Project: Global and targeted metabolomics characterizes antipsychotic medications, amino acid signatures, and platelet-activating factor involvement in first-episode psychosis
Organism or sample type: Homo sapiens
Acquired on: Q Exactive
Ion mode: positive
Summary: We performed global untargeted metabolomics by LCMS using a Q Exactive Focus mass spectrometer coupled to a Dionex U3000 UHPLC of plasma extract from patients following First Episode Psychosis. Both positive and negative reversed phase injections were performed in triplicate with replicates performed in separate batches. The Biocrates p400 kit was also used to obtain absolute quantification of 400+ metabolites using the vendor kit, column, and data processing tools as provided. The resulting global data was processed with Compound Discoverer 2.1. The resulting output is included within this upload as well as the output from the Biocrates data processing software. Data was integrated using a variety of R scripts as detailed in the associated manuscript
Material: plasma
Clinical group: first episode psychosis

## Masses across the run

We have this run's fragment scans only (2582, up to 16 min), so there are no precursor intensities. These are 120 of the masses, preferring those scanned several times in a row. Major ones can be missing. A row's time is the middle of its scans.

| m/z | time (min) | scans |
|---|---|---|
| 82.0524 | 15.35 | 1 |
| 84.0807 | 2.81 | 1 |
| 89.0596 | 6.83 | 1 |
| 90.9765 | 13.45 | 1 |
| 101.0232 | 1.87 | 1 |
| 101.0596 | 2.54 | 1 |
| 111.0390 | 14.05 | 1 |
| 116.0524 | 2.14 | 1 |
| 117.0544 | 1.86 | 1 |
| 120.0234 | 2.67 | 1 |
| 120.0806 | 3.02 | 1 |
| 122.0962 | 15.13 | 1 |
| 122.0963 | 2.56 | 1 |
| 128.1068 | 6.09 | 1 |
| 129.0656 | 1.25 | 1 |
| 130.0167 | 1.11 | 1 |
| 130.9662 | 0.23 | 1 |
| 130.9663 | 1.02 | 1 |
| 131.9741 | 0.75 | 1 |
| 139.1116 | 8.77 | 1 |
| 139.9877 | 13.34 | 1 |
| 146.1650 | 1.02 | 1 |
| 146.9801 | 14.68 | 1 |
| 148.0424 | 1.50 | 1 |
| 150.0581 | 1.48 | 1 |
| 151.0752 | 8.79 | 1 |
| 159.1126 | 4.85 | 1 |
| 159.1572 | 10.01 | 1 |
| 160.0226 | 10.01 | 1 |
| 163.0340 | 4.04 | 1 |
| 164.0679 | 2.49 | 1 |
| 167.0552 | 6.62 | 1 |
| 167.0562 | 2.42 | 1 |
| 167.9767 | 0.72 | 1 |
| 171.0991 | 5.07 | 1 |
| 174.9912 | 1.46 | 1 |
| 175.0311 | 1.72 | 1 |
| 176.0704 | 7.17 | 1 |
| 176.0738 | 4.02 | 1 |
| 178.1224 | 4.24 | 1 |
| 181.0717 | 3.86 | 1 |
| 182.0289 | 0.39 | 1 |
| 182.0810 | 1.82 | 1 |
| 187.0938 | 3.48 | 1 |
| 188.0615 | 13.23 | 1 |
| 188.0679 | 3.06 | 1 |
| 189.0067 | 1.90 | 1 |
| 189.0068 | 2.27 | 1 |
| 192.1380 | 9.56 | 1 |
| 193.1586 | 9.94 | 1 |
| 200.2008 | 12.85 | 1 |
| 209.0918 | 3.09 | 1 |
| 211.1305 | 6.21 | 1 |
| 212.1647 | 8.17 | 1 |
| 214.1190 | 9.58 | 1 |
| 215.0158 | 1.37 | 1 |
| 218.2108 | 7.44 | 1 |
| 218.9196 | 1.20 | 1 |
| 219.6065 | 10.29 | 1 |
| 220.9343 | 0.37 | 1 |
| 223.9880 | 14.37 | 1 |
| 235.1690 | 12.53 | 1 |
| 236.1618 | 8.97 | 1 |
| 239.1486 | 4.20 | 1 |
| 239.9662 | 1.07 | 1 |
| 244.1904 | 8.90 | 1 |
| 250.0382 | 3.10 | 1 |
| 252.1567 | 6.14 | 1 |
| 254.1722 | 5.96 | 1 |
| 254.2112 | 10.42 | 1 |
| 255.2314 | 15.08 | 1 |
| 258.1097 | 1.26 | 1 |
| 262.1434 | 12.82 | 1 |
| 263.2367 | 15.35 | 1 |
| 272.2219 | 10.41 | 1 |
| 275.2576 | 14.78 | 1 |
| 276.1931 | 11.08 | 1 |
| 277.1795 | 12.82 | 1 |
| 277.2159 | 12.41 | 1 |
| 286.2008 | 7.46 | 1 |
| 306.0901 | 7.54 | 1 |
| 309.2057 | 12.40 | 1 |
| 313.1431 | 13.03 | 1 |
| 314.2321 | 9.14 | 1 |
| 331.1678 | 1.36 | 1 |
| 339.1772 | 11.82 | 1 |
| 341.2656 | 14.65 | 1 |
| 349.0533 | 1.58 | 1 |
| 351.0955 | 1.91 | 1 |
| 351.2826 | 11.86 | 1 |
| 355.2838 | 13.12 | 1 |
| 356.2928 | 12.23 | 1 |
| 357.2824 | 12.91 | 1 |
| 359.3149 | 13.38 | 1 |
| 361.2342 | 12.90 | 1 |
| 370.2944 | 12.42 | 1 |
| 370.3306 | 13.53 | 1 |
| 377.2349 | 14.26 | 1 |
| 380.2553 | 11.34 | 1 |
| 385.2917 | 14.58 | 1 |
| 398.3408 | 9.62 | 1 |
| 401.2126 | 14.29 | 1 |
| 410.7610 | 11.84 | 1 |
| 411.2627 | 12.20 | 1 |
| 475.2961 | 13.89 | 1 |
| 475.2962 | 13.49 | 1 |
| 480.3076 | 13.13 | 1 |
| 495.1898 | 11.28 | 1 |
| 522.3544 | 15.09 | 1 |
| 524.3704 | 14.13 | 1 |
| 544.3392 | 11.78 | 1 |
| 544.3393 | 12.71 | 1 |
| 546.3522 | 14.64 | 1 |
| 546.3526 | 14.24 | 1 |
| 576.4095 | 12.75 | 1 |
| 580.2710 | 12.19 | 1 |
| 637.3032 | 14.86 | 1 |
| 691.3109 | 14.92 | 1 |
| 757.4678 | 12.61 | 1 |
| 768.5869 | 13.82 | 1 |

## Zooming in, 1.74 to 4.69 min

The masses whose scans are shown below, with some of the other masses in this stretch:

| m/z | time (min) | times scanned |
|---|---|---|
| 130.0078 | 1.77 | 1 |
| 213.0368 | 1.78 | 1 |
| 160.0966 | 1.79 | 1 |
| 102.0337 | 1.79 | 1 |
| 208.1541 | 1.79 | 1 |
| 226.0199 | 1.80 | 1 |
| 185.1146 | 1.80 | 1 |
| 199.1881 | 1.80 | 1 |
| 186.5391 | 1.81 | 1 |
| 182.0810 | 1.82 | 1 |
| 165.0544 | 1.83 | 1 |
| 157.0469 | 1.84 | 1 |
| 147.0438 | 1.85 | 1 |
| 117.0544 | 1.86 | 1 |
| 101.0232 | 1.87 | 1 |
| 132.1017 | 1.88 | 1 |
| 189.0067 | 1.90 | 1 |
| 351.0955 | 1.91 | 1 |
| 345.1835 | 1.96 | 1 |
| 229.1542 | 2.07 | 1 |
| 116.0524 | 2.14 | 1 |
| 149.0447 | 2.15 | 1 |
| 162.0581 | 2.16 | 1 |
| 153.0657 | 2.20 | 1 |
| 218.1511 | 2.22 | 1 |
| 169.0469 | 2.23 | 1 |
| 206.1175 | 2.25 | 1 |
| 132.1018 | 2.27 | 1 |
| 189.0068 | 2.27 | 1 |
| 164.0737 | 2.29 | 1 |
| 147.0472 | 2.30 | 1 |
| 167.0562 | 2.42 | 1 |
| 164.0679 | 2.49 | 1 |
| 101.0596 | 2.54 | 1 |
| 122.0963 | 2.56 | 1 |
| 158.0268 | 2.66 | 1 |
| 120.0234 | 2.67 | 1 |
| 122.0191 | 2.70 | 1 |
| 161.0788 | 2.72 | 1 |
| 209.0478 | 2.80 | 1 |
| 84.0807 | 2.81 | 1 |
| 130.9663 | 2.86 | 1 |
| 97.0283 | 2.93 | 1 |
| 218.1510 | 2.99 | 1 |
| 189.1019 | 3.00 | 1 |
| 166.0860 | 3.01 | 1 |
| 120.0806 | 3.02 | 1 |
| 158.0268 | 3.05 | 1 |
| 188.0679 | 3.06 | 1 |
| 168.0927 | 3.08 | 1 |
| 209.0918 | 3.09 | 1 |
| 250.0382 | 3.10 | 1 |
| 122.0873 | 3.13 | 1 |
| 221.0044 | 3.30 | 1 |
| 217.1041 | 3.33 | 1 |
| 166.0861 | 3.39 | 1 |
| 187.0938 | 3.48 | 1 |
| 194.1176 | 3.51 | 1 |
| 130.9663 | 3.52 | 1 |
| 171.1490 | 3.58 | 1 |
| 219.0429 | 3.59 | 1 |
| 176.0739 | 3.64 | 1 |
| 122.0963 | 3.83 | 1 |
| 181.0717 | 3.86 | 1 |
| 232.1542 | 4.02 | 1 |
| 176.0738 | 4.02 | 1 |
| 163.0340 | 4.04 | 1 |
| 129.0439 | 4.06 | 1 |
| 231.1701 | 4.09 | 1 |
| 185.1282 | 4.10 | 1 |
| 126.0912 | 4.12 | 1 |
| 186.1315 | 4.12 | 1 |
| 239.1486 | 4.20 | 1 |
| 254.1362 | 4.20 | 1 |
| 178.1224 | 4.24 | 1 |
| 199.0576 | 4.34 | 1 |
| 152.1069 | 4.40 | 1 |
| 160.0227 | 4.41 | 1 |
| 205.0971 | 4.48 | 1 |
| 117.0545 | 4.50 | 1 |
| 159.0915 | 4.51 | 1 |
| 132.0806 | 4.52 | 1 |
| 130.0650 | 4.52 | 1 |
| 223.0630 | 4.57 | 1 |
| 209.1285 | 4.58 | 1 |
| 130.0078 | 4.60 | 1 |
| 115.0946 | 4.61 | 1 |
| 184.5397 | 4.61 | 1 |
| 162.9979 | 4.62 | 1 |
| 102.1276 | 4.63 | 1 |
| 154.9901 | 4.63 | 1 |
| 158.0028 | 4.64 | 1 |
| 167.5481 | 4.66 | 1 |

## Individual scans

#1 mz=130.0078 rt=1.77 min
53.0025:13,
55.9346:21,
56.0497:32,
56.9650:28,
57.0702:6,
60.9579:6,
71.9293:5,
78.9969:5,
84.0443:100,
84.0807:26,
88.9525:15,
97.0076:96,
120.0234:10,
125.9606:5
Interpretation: Likely inorganic or metal-containing ion. This scan alone may not settle the call. Estimated probability 0.78.

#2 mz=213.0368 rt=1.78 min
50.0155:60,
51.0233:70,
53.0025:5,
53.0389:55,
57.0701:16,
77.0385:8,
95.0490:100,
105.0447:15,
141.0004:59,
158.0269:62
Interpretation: By mass alone: 105.0447 C6H5N2+, 57.0701 C4H9+, 53.0389 C4H5+, 51.0233 C4H3+.

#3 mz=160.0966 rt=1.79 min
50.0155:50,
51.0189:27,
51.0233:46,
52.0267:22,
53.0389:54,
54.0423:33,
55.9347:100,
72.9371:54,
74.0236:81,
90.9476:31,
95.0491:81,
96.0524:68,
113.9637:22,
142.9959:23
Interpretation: C7H14NO3+; most likely C7H13NO3 as [M+H]+. No structure assigned. Much of the strong signal is not assigned to this ion.

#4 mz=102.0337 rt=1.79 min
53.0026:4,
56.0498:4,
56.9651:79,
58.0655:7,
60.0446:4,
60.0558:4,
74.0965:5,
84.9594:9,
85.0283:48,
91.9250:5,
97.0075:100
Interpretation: No annotation.

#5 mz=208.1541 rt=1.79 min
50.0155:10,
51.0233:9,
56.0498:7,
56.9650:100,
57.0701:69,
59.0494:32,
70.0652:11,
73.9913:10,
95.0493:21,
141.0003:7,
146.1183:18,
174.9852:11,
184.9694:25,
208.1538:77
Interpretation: Best ion formula, uncertain: C9H22NO4+. This spectrum alone may not be enough to confirm it. Estimated probability 0.78.
Annotated peaks: m/z 50.0155 C4H2+• | m/z 51.0233 C4H3+ | m/z 56.0498 C3H6N+ | m/z 57.0701 C4H9+ loss of C5H13NO4 | m/z 59.0494 C3H7O+ loss of C6H15NO3 | m/z 70.0652 C4H8N+ | m/z 95.0493 C6H7O+ | m/z 146.1183 C7H16NO2+ loss of C2H6O2 | m/z 208.1538 precursor

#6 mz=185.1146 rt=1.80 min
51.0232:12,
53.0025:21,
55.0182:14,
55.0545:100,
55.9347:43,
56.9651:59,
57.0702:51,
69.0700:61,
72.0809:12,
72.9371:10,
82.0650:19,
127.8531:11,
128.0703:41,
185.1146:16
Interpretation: Best ion formula, uncertain: C8H18NaO3+. This scan alone may not settle the call. Estimated probability 0.70.
Annotated peaks: m/z 51.0232 C4H3+ | m/z 55.0182 C3H3O+ | m/z 55.0545 C4H7+ | m/z 57.0702 C4H9+ loss of C4H9NaO3 | m/z 69.0700 C5H9+ | m/z 185.1146 precursor

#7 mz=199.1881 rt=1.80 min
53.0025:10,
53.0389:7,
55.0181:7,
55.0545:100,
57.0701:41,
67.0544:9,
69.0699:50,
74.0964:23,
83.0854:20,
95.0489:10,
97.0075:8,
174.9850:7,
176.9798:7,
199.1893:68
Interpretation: By mass alone: 74.0964 C4H12N+.

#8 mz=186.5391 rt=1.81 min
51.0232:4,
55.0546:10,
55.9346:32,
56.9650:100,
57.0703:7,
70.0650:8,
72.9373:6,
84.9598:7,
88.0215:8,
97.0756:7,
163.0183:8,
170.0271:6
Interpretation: Likely inorganic or metal-containing ion. This scan alone may not settle the call. Estimated probability 0.78.

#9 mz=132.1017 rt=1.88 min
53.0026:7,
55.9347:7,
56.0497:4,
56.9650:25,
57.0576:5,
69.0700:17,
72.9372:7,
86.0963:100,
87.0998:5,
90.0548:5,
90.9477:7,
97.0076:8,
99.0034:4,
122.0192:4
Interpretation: C6H14NO2+; most likely C6H13NO2 as [M+H]+. No structure assigned. Estimated probability 0.93. Class: Carboxylic acids and derivatives.
Candidates for C6H13NO2 [M+H]+, with the chance of each: Leucine, CC(C)CC(N)C(=O)O 48% | Isoleucine, CCC(C)C(N)C(=O)O 8% | Norleucine, CCCCC(N)C(=O)O 3% | something else 41%
Annotated peaks: m/z 53.0026 C3HO+ | m/z 56.0497 C3H6N+ loss of C3H8O2 | m/z 69.0700 C5H9+ loss of CH5NO2 | m/z 86.0963 C5H12N+ loss of CH2O2 | m/z 90.0548 C3H8NO2+ loss of C3H6

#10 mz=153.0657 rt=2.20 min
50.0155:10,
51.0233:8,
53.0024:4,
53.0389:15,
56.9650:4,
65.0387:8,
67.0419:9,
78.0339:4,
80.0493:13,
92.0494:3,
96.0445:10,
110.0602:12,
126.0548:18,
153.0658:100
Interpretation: Best structure, with high confidence: N1-Methyl-2-pyridone-5-carboxamide, Cn1cc(C(N)=O)ccc1=O (C7H8N2O2, [M+H]+). Estimated probability 0.91. Class: Pyridines and derivatives.
Candidates for C7H8N2O2 [M+H]+, with the chance of each: N1-Methyl-2-pyridone-5-carboxamide, Cn1cc(C(N)=O)ccc1=O 91% | something else 9%
Annotated peaks: m/z 50.0155 C4H2+• | m/z 51.0233 C4H3+ loss of C3H6N2O2 | m/z 53.0024 C3HO+ loss of C4H8N2O | m/z 53.0389 C4H5+ loss of C3H4N2O2 | m/z 65.0387 C5H5+ loss of C2H4N2O2 | m/z 78.0339 C5H4N+ loss of C2H5NO2 | m/z 80.0493 C5H6N+ loss of C2H3NO2 | m/z 92.0494 C6H6N+ loss of CH3NO2 | m/z 96.0445 C5H6NO+ loss of C2H3NO | m/z 110.0602 C6H8NO+ loss of HNCO | m/z 126.0548 C6H8NO2+ loss of HCN | m/z 153.0658 precursor

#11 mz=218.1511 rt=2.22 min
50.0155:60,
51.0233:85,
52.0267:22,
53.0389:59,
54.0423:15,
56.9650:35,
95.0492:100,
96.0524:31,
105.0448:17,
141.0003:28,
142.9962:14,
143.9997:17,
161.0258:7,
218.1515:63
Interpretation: The ion is C12H21NNaO+. Another ion of the same compound would help confirm this. Estimated probability 0.96.
Annotated peaks: m/z 50.0155 C4H2+• | m/z 51.0233 C4H3+ loss of C8H18NNaO | m/z 53.0389 C4H5+ loss of C8H16NNaO | m/z 95.0492 C6H7O+ loss of C6H14NNa | m/z 218.1515 precursor

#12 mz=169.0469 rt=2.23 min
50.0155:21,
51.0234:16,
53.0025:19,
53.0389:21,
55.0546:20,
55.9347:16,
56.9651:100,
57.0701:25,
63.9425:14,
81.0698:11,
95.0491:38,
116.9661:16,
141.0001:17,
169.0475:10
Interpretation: Best ion formula, uncertain: C6H10NaO4+. Another ion of the same compound would help confirm this. Estimated probability 0.84.
Annotated peaks: m/z 50.0155 C4H2+• | m/z 51.0234 C4H3+ | m/z 53.0025 C3HO+ | m/z 53.0389 C4H5+ loss of C2H5NaO4 | m/z 55.0546 C4H7+ loss of C2H3NaO4 | m/z 57.0701 C4H9+ loss of C2HNaO4 | m/z 95.0491 C6H7O+ | m/z 169.0475 precursor

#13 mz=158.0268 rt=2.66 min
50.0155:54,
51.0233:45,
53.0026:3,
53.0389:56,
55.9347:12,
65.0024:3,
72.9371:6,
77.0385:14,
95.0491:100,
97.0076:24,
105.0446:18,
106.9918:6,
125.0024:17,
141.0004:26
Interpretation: [M+H]+ of C6H7NO2S. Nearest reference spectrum Benzenesulfonamide, NS(=O)(=O)c1ccccc1; the fit is partial, so an isomer is as likely.
Annotated peaks: m/z 50.0155 C4H2+• | m/z 51.0233 C4H3+ loss of C2H5NO2S | m/z 53.0389 C4H5+ loss of C2H3NO2S | m/z 65.0024 C4HO+ loss of C2H7NOS | m/z 77.0385 C6H5+ loss of H3NO2S | m/z 95.0491 C6H7O+ loss of HNOS

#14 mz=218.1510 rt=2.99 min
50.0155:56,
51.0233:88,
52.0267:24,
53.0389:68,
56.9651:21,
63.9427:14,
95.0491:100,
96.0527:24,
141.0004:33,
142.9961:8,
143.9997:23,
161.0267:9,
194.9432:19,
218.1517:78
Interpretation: The ion is C12H21NNaO+. Another ion of the same compound would help confirm this. Estimated probability 0.95.
Annotated peaks: m/z 50.0155 C4H2+• | m/z 51.0233 C4H3+ loss of C8H18NNaO | m/z 53.0389 C4H5+ loss of C8H16NNaO | m/z 95.0491 C6H7O+ loss of C6H14NNa | m/z 218.1517 precursor

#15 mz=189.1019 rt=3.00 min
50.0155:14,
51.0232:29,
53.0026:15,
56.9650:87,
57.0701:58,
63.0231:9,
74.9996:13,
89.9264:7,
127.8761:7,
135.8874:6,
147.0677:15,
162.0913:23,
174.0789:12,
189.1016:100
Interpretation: The ion is C11H13N2O+. Estimated probability 0.91.
Annotated peaks: m/z 50.0155 C4H2+• | m/z 51.0232 C4H3+ loss of C7H10N2O | m/z 53.0026 C3HO+ loss of C8H12N2 | m/z 57.0701 C4H9+ loss of C7H4N2O | m/z 63.0231 C5H3+ loss of C6H10N2O | m/z 147.0677 C9H9NO+• | m/z 162.0913 C10H12NO+ loss of HCN | m/z 174.0789 C10H10N2O+• | m/z 189.1016 precursor

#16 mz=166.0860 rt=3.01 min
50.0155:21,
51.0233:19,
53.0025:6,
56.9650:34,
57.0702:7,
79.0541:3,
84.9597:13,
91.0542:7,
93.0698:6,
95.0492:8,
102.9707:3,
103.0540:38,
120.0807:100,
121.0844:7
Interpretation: Best structure, with high confidence: Phenylalanine, NC(Cc1ccccc1)C(=O)O (C9H11NO2, [M+H]+). Estimated probability 0.92.
Candidates for C9H11NO2 [M+H]+, with the chance of each: Phenylalanine, NC(Cc1ccccc1)C(=O)O 92% | something else 8%
Annotated peaks: m/z 50.0155 C4H2+• | m/z 51.0233 C4H3+ loss of C5H9NO2 | m/z 53.0025 C3HO+ loss of C6H11NO | m/z 57.0702 C4H9+ loss of C5H3NO2 | m/z 91.0542 C7H7+ benzyl/tropylium | m/z 93.0698 C7H9+ from *Cc1ccccc1 | m/z 95.0492 C6H7O+ loss of C3H5NO | m/z 103.0540 C8H7+ loss of CH5NO2 | m/z 120.0807 C8H10N+ phenylalanine immonium

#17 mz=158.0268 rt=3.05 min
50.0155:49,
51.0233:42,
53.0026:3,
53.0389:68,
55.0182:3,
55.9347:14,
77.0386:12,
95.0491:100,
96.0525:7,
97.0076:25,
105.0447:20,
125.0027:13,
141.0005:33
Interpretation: C6H7NO2S, [M+H]+: Benzenesulfonamide or an isomer (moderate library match). c1cccc(S(N)(=O)=O)c1.
Annotated peaks: m/z 50.0155 C4H2+• | m/z 51.0233 C4H3+ loss of C2H5NO2S | m/z 53.0389 C4H5+ loss of C2H3NO2S | m/z 55.0182 C3H3O+ loss of C3H5NOS | m/z 77.0386 C6H5+ loss of H3NO2S | m/z 95.0491 C6H7O+ loss of HNOS

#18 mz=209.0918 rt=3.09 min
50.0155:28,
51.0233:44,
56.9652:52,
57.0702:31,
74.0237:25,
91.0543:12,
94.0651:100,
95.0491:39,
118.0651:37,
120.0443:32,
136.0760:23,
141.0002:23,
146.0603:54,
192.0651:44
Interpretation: Best structure, with high confidence: Kynurenine, Nc1ccccc1C(=O)CC(N)C(=O)O (C10H12N2O3, [M+H]+). Estimated probability 0.99. Class: Organooxygen compounds.
Candidates for C10H12N2O3 [M+H]+, with the chance of each: Kynurenine, Nc1ccccc1C(=O)CC(N)C(=O)O 99% | something else 1%
Annotated peaks: m/z 50.0155 C4H2+• | m/z 51.0233 C4H3+ loss of C6H10N2O3 | m/z 57.0702 C4H9+ loss of C6H4N2O3 | m/z 74.0237 C2H4NO2+ loss of C8H9NO | m/z 91.0543 C7H7+ loss of C3H6N2O3 | m/z 94.0651 C6H8N+ from *c1ccccc1N | m/z 95.0491 C6H7O+ loss of C4H6N2O2 | m/z 118.0651 C8H8N+ loss of C2H5NO3 | m/z 120.0443 C7H6NO+ from *C(=O)c1ccccc1N | m/z 136.0760 C8H10NO+ from *CC(=O)c1ccccc1N | m/z 146.0603 C9H8NO+ loss of CH5NO2 | m/z 192.0651 C10H10NO3+ loss of NH3

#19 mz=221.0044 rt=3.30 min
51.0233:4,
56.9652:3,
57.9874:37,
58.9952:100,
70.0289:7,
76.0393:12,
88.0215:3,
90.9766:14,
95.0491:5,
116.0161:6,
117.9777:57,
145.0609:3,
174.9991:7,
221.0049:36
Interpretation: C6H9N2O3S2+; most likely C6H8N2O3S2 as [M+H]+. No structure assigned. Estimated probability 0.93. Class: Carboxylic acids and derivatives.
Candidates for C6H8N2O3S2 [M+H]+, with the chance of each: O=C(O)CNC(=O)C1CSC(=S)N1 33% | something else 67%
Annotated peaks: m/z 51.0233 C4H3+ loss of C2H6N2O3S2 | m/z 58.9952 C2H3S+ loss of C4H6N2O3S | m/z 70.0289 C3H4NO+ loss of C3H5NO2S2 | m/z 76.0393 C2H6NO2+ loss of C4H3NOS2 | m/z 95.0491 C6H7O+ loss of H2N2O2S2 | m/z 116.0161 C4H6NOS+ loss of C2H3NO2S | m/z 117.9777 C3H4NS2+ loss of C3H5NO3 | m/z 174.9991 C5H7N2OS2+ loss of CH2O2 | m/z 221.0049 precursor

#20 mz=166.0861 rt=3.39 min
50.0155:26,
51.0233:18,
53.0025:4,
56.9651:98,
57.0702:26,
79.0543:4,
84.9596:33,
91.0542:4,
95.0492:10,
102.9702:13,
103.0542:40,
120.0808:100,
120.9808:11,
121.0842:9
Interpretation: Best structure, with high confidence: Phenylalanine, NC(Cc1ccccc1)C(=O)O (C9H11NO2, [M+H]+). Estimated probability 0.92.
Candidates for C9H11NO2 [M+H]+, with the chance of each: Phenylalanine, NC(Cc1ccccc1)C(=O)O 92% | something else 8%
Annotated peaks: m/z 50.0155 C4H2+• | m/z 51.0233 C4H3+ loss of C5H9NO2 | m/z 53.0025 C3HO+ loss of C6H11NO | m/z 57.0702 C4H9+ loss of C5H3NO2 | m/z 91.0542 C7H7+ benzyl/tropylium | m/z 95.0492 C6H7O+ loss of C3H5NO | m/z 103.0542 C8H7+ loss of CH5NO2 | m/z 120.0808 C8H10N+ phenylalanine immonium

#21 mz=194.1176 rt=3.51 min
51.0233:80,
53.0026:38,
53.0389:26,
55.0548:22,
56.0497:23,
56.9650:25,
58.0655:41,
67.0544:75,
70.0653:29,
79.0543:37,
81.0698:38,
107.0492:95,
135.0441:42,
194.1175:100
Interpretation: The ion is C11H16NO2+. Estimated probability 0.98.
Annotated peaks: m/z 51.0233 C4H3+ loss of C7H13NO2 | m/z 53.0026 C3HO+ loss of C8H15NO | m/z 53.0389 C4H5+ loss of C7H11NO2 | m/z 55.0548 C4H7+ loss of C7H9NO2 | m/z 56.0497 C3H6N+ loss of C8H10O2 | m/z 58.0655 C3H8N+ loss of C8H8O2 | m/z 67.0544 C5H7+ loss of C6H9NO2 | m/z 70.0653 C4H8N+ loss of C7H8O2 | m/z 79.0543 C6H7+ loss of C5H9NO2 | m/z 81.0698 C6H9+ loss of C5H7NO2 | m/z 107.0492 C7H7O+ loss of C4H9NO | m/z 135.0441 C8H7O2+ loss of C3H9N | m/z 194.1175 precursor

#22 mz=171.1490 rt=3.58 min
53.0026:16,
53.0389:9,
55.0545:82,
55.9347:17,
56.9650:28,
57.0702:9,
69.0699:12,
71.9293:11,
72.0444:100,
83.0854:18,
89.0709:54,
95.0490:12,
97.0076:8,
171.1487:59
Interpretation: C9H19N2O+; most likely C9H18N2O as [M+H]+. No structure assigned. Estimated probability 0.95.
Candidates for C9H18N2O [M+H]+, with the chance of each: 3-Cyclohexyl-1,1-dimethylurea, CN(C)C(=O)NC1CCCCC1 31% | N,N,4,4,6-pentamethyl-5,6-dihydro-1,3-oxazin-2-amine, CC1CC(C)(C)N=C(N(C)C)O1 3% | something else 66%
Annotated peaks: m/z 53.0026 C3HO+ | m/z 53.0389 C4H5+ loss of C5H14N2O | m/z 55.0545 C4H7+ loss of C5H12N2O | m/z 57.0702 C4H9+ loss of C5H10N2O | m/z 69.0699 C5H9+ loss of C4H10N2O | m/z 72.0444 C3H6NO+ loss of C6H13N | m/z 83.0854 C6H11+ loss of C3H8N2O | m/z 89.0709 C3H9N2O+ loss of C6H10 | m/z 171.1487 precursor

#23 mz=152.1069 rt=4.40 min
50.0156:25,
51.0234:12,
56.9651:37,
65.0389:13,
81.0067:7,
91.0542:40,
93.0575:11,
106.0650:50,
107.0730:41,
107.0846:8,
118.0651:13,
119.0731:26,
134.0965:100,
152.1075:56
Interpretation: C9H14NO+; most likely C9H13NO as [M+H]+. No structure assigned. Estimated probability 1.00.
Candidates for C9H13NO [M+H]+, with the chance of each: 2-(4-methylanilino)ethanol, Cc1ccc(NCCO)cc1 23% | 2-(2-methylanilino)ethanol, Cc1ccccc1NCCO 17% | something else 60%
Annotated peaks: m/z 50.0156 C4H2+• | m/z 51.0234 C4H3+ loss of C5H11NO | m/z 65.0389 C5H5+ loss of C4H9NO | m/z 91.0542 C7H7+ loss of C2H7NO | m/z 106.0650 C7H8N+ loss of C2H6O | m/z 107.0730 C7H9N+• | m/z 107.0846 C8H11+ loss of CH3NO | m/z 118.0651 C8H8N+ | m/z 119.0731 C8H9N+• | m/z 134.0965 C9H12N+ loss of H2O | m/z 152.1075 precursor

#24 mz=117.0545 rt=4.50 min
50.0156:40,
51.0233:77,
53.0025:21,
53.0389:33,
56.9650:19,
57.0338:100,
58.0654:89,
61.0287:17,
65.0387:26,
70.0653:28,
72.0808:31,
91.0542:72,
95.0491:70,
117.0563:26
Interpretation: Mass differences fit C2H4O2 to 57.0338, CH2O2 + H2O to 53.0389. By mass alone: 65.0387 C5H5+, 61.0287 C2H5O2+, 57.0338 C3H5O+, 53.0389 C4H5+, 51.0233 C4H3+.

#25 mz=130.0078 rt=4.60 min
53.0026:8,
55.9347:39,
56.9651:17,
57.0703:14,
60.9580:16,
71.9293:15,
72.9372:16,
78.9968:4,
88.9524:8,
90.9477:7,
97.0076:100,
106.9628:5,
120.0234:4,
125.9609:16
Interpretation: Likely inorganic or metal-containing ion. Estimated probability 0.80.

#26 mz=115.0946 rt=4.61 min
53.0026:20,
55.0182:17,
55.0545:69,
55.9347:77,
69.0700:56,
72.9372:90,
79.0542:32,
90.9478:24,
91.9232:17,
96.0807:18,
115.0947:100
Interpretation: The ion is C6H12NO+. The selected precursor is its M+1 isotope peak. Estimated probability 0.98.

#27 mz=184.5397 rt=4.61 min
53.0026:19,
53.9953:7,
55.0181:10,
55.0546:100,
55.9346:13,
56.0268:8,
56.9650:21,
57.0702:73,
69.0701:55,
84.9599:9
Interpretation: No annotation.

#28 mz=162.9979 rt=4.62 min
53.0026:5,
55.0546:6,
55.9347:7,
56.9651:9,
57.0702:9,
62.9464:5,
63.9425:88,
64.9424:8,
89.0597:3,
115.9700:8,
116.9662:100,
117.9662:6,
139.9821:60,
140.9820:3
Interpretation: Likely inorganic or metal-containing ion. Estimated probability 0.80.

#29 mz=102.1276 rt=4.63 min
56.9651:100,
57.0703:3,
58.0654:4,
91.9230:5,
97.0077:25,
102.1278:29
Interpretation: Best ion formula, uncertain: C6H16N+. Much of the strong signal is not assigned to this ion.

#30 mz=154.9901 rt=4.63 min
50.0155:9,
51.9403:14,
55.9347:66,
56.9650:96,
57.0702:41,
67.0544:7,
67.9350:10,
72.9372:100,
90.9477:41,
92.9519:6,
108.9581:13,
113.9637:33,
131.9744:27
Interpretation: Likely inorganic or metal-containing ion. Estimated probability 0.80.

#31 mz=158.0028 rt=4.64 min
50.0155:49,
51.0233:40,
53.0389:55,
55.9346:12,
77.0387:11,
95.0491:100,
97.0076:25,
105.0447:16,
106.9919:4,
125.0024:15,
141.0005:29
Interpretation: No annotation.

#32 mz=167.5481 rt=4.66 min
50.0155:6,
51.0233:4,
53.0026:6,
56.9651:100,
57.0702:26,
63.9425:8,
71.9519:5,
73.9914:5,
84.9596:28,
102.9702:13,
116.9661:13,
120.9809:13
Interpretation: Likely inorganic or metal-containing ion. Estimated probability 0.80.

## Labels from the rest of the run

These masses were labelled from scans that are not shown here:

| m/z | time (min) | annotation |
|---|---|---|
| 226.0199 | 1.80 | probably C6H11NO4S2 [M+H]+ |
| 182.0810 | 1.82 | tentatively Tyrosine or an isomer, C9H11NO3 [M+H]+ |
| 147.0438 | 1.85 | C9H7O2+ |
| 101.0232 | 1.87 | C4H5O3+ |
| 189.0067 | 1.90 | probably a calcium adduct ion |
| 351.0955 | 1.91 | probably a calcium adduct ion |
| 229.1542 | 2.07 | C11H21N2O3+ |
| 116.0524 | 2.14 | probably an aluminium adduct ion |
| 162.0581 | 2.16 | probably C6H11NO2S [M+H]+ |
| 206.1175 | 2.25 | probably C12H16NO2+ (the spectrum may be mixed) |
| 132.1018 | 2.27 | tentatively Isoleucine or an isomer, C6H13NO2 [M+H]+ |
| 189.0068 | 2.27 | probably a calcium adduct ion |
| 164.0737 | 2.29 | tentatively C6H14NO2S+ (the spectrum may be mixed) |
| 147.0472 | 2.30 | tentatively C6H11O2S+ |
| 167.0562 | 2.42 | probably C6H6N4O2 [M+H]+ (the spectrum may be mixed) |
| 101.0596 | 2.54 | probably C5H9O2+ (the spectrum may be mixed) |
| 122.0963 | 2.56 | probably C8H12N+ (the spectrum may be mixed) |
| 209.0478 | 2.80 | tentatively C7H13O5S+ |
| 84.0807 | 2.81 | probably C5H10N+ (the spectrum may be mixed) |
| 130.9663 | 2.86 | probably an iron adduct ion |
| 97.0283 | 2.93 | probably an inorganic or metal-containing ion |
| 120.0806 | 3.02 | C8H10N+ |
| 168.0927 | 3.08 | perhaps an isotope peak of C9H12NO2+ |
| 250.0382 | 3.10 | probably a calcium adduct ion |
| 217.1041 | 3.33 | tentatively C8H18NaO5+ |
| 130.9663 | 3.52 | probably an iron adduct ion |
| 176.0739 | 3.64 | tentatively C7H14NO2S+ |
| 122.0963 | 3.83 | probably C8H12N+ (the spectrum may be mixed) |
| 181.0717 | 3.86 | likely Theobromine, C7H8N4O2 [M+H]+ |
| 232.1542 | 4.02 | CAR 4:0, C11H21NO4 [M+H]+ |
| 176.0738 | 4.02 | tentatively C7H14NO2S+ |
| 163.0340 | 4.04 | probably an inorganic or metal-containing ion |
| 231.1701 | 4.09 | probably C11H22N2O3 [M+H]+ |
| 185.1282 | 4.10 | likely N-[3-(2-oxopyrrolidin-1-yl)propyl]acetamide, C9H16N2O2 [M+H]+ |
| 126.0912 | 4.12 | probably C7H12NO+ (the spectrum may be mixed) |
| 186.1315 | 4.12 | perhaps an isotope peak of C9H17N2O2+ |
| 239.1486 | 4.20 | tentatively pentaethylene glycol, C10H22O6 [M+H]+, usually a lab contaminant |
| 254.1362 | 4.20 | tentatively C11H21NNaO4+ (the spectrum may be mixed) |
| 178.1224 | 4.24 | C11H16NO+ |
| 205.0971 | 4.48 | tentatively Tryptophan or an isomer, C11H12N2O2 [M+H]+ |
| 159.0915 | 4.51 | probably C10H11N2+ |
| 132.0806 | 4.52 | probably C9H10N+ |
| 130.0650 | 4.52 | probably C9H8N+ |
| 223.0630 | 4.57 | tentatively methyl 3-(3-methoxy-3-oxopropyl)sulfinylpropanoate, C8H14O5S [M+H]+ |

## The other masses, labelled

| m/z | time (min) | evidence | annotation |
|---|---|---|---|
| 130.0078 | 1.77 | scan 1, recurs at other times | probably an inorganic or metal-containing ion (perhaps background, or a peak's tail) |
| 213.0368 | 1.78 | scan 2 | unlabelled |
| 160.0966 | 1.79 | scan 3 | probably C7H13NO3 [M+H]+ (the spectrum may be mixed) |
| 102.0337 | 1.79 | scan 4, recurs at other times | unlabelled (perhaps background, or a peak's tail) |
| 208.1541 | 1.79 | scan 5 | tentatively C9H22NO4+ |
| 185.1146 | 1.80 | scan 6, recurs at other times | tentatively C8H18NaO3+ (perhaps background, or a peak's tail) |
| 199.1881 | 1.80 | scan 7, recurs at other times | unlabelled (perhaps background, or a peak's tail) |
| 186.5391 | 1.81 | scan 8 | probably an inorganic or metal-containing ion |
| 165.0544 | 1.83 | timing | probably [M+H-NH3]+ of the molecule that gives 182.0810 (tentatively Tyrosine or an isomer) |
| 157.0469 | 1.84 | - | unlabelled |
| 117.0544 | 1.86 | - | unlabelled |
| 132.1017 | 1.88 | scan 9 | probably C6H13NO2 [M+H]+ |
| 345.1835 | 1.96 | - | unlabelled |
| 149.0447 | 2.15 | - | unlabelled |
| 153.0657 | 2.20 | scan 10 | N1-Methyl-2-pyridone-5-carboxamide, C7H8N2O2 [M+H]+ |
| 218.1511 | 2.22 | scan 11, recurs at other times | probably C12H21NNaO+ (perhaps background, or a peak's tail) |
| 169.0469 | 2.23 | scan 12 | tentatively C6H10NaO4+ |
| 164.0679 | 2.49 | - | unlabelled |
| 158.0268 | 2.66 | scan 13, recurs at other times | tentatively Benzenesulfonamide or an isomer, C6H7NO2S [M+H]+ (perhaps background, or a peak's tail) |
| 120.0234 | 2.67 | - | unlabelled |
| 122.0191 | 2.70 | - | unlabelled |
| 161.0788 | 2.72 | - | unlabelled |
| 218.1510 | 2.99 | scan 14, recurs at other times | probably C12H21NNaO+ (perhaps background, or a peak's tail) |
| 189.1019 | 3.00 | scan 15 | C11H13N2O+ |
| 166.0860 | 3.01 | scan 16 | Phenylalanine, C9H11NO2 [M+H]+ |
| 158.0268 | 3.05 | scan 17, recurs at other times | tentatively Benzenesulfonamide or an isomer, C6H7NO2S [M+H]+ (perhaps background, or a peak's tail) |
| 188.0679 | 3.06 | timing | probably [M+Na]+ of the molecule that gives 166.0860 (Phenylalanine) |
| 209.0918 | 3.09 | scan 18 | Kynurenine, C10H12N2O3 [M+H]+ |
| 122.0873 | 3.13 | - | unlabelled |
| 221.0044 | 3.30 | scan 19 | probably C6H8N2O3S2 [M+H]+ |
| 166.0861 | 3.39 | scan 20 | Phenylalanine, C9H11NO2 [M+H]+ |
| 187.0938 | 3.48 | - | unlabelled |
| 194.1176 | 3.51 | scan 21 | C11H16NO2+ |
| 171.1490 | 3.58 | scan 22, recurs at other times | probably C9H18N2O [M+H]+ (perhaps background, or a peak's tail) |
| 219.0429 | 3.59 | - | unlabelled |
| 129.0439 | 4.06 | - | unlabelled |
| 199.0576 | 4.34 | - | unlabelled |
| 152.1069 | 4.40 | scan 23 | probably C9H13NO [M+H]+ |
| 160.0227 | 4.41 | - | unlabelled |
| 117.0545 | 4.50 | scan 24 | unlabelled |
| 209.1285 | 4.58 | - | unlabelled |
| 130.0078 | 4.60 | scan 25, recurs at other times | probably an inorganic or metal-containing ion (perhaps background, or a peak's tail) |
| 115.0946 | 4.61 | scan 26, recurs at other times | perhaps an isotope peak of C6H12NO+ (perhaps background, or a peak's tail) |
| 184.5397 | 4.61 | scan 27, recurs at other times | unlabelled (perhaps background, or a peak's tail) |
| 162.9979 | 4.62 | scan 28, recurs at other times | probably an inorganic or metal-containing ion (perhaps background, or a peak's tail) |
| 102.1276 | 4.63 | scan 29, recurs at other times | tentatively C6H16N+ (the spectrum may be mixed) (perhaps background, or a peak's tail) |
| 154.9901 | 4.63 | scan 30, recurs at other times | probably an inorganic or metal-containing ion (perhaps background, or a peak's tail) |
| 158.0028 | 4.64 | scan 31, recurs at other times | unlabelled (perhaps background, or a peak's tail) |
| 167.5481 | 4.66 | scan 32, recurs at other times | probably an inorganic or metal-containing ion (perhaps background, or a peak's tail) |

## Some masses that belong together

- At 1.82 min, 2 masses probably come from one molecule, tentatively Tyrosine or an isomer (C9H11NO3): 182.0810 [M+H]+ and 165.0544 [M+H-NH3]+.
- At 3.01 min, 2 masses probably come from one molecule, Phenylalanine (C9H11NO2): 166.0860 [M+H]+ and 188.0679 [M+Na]+.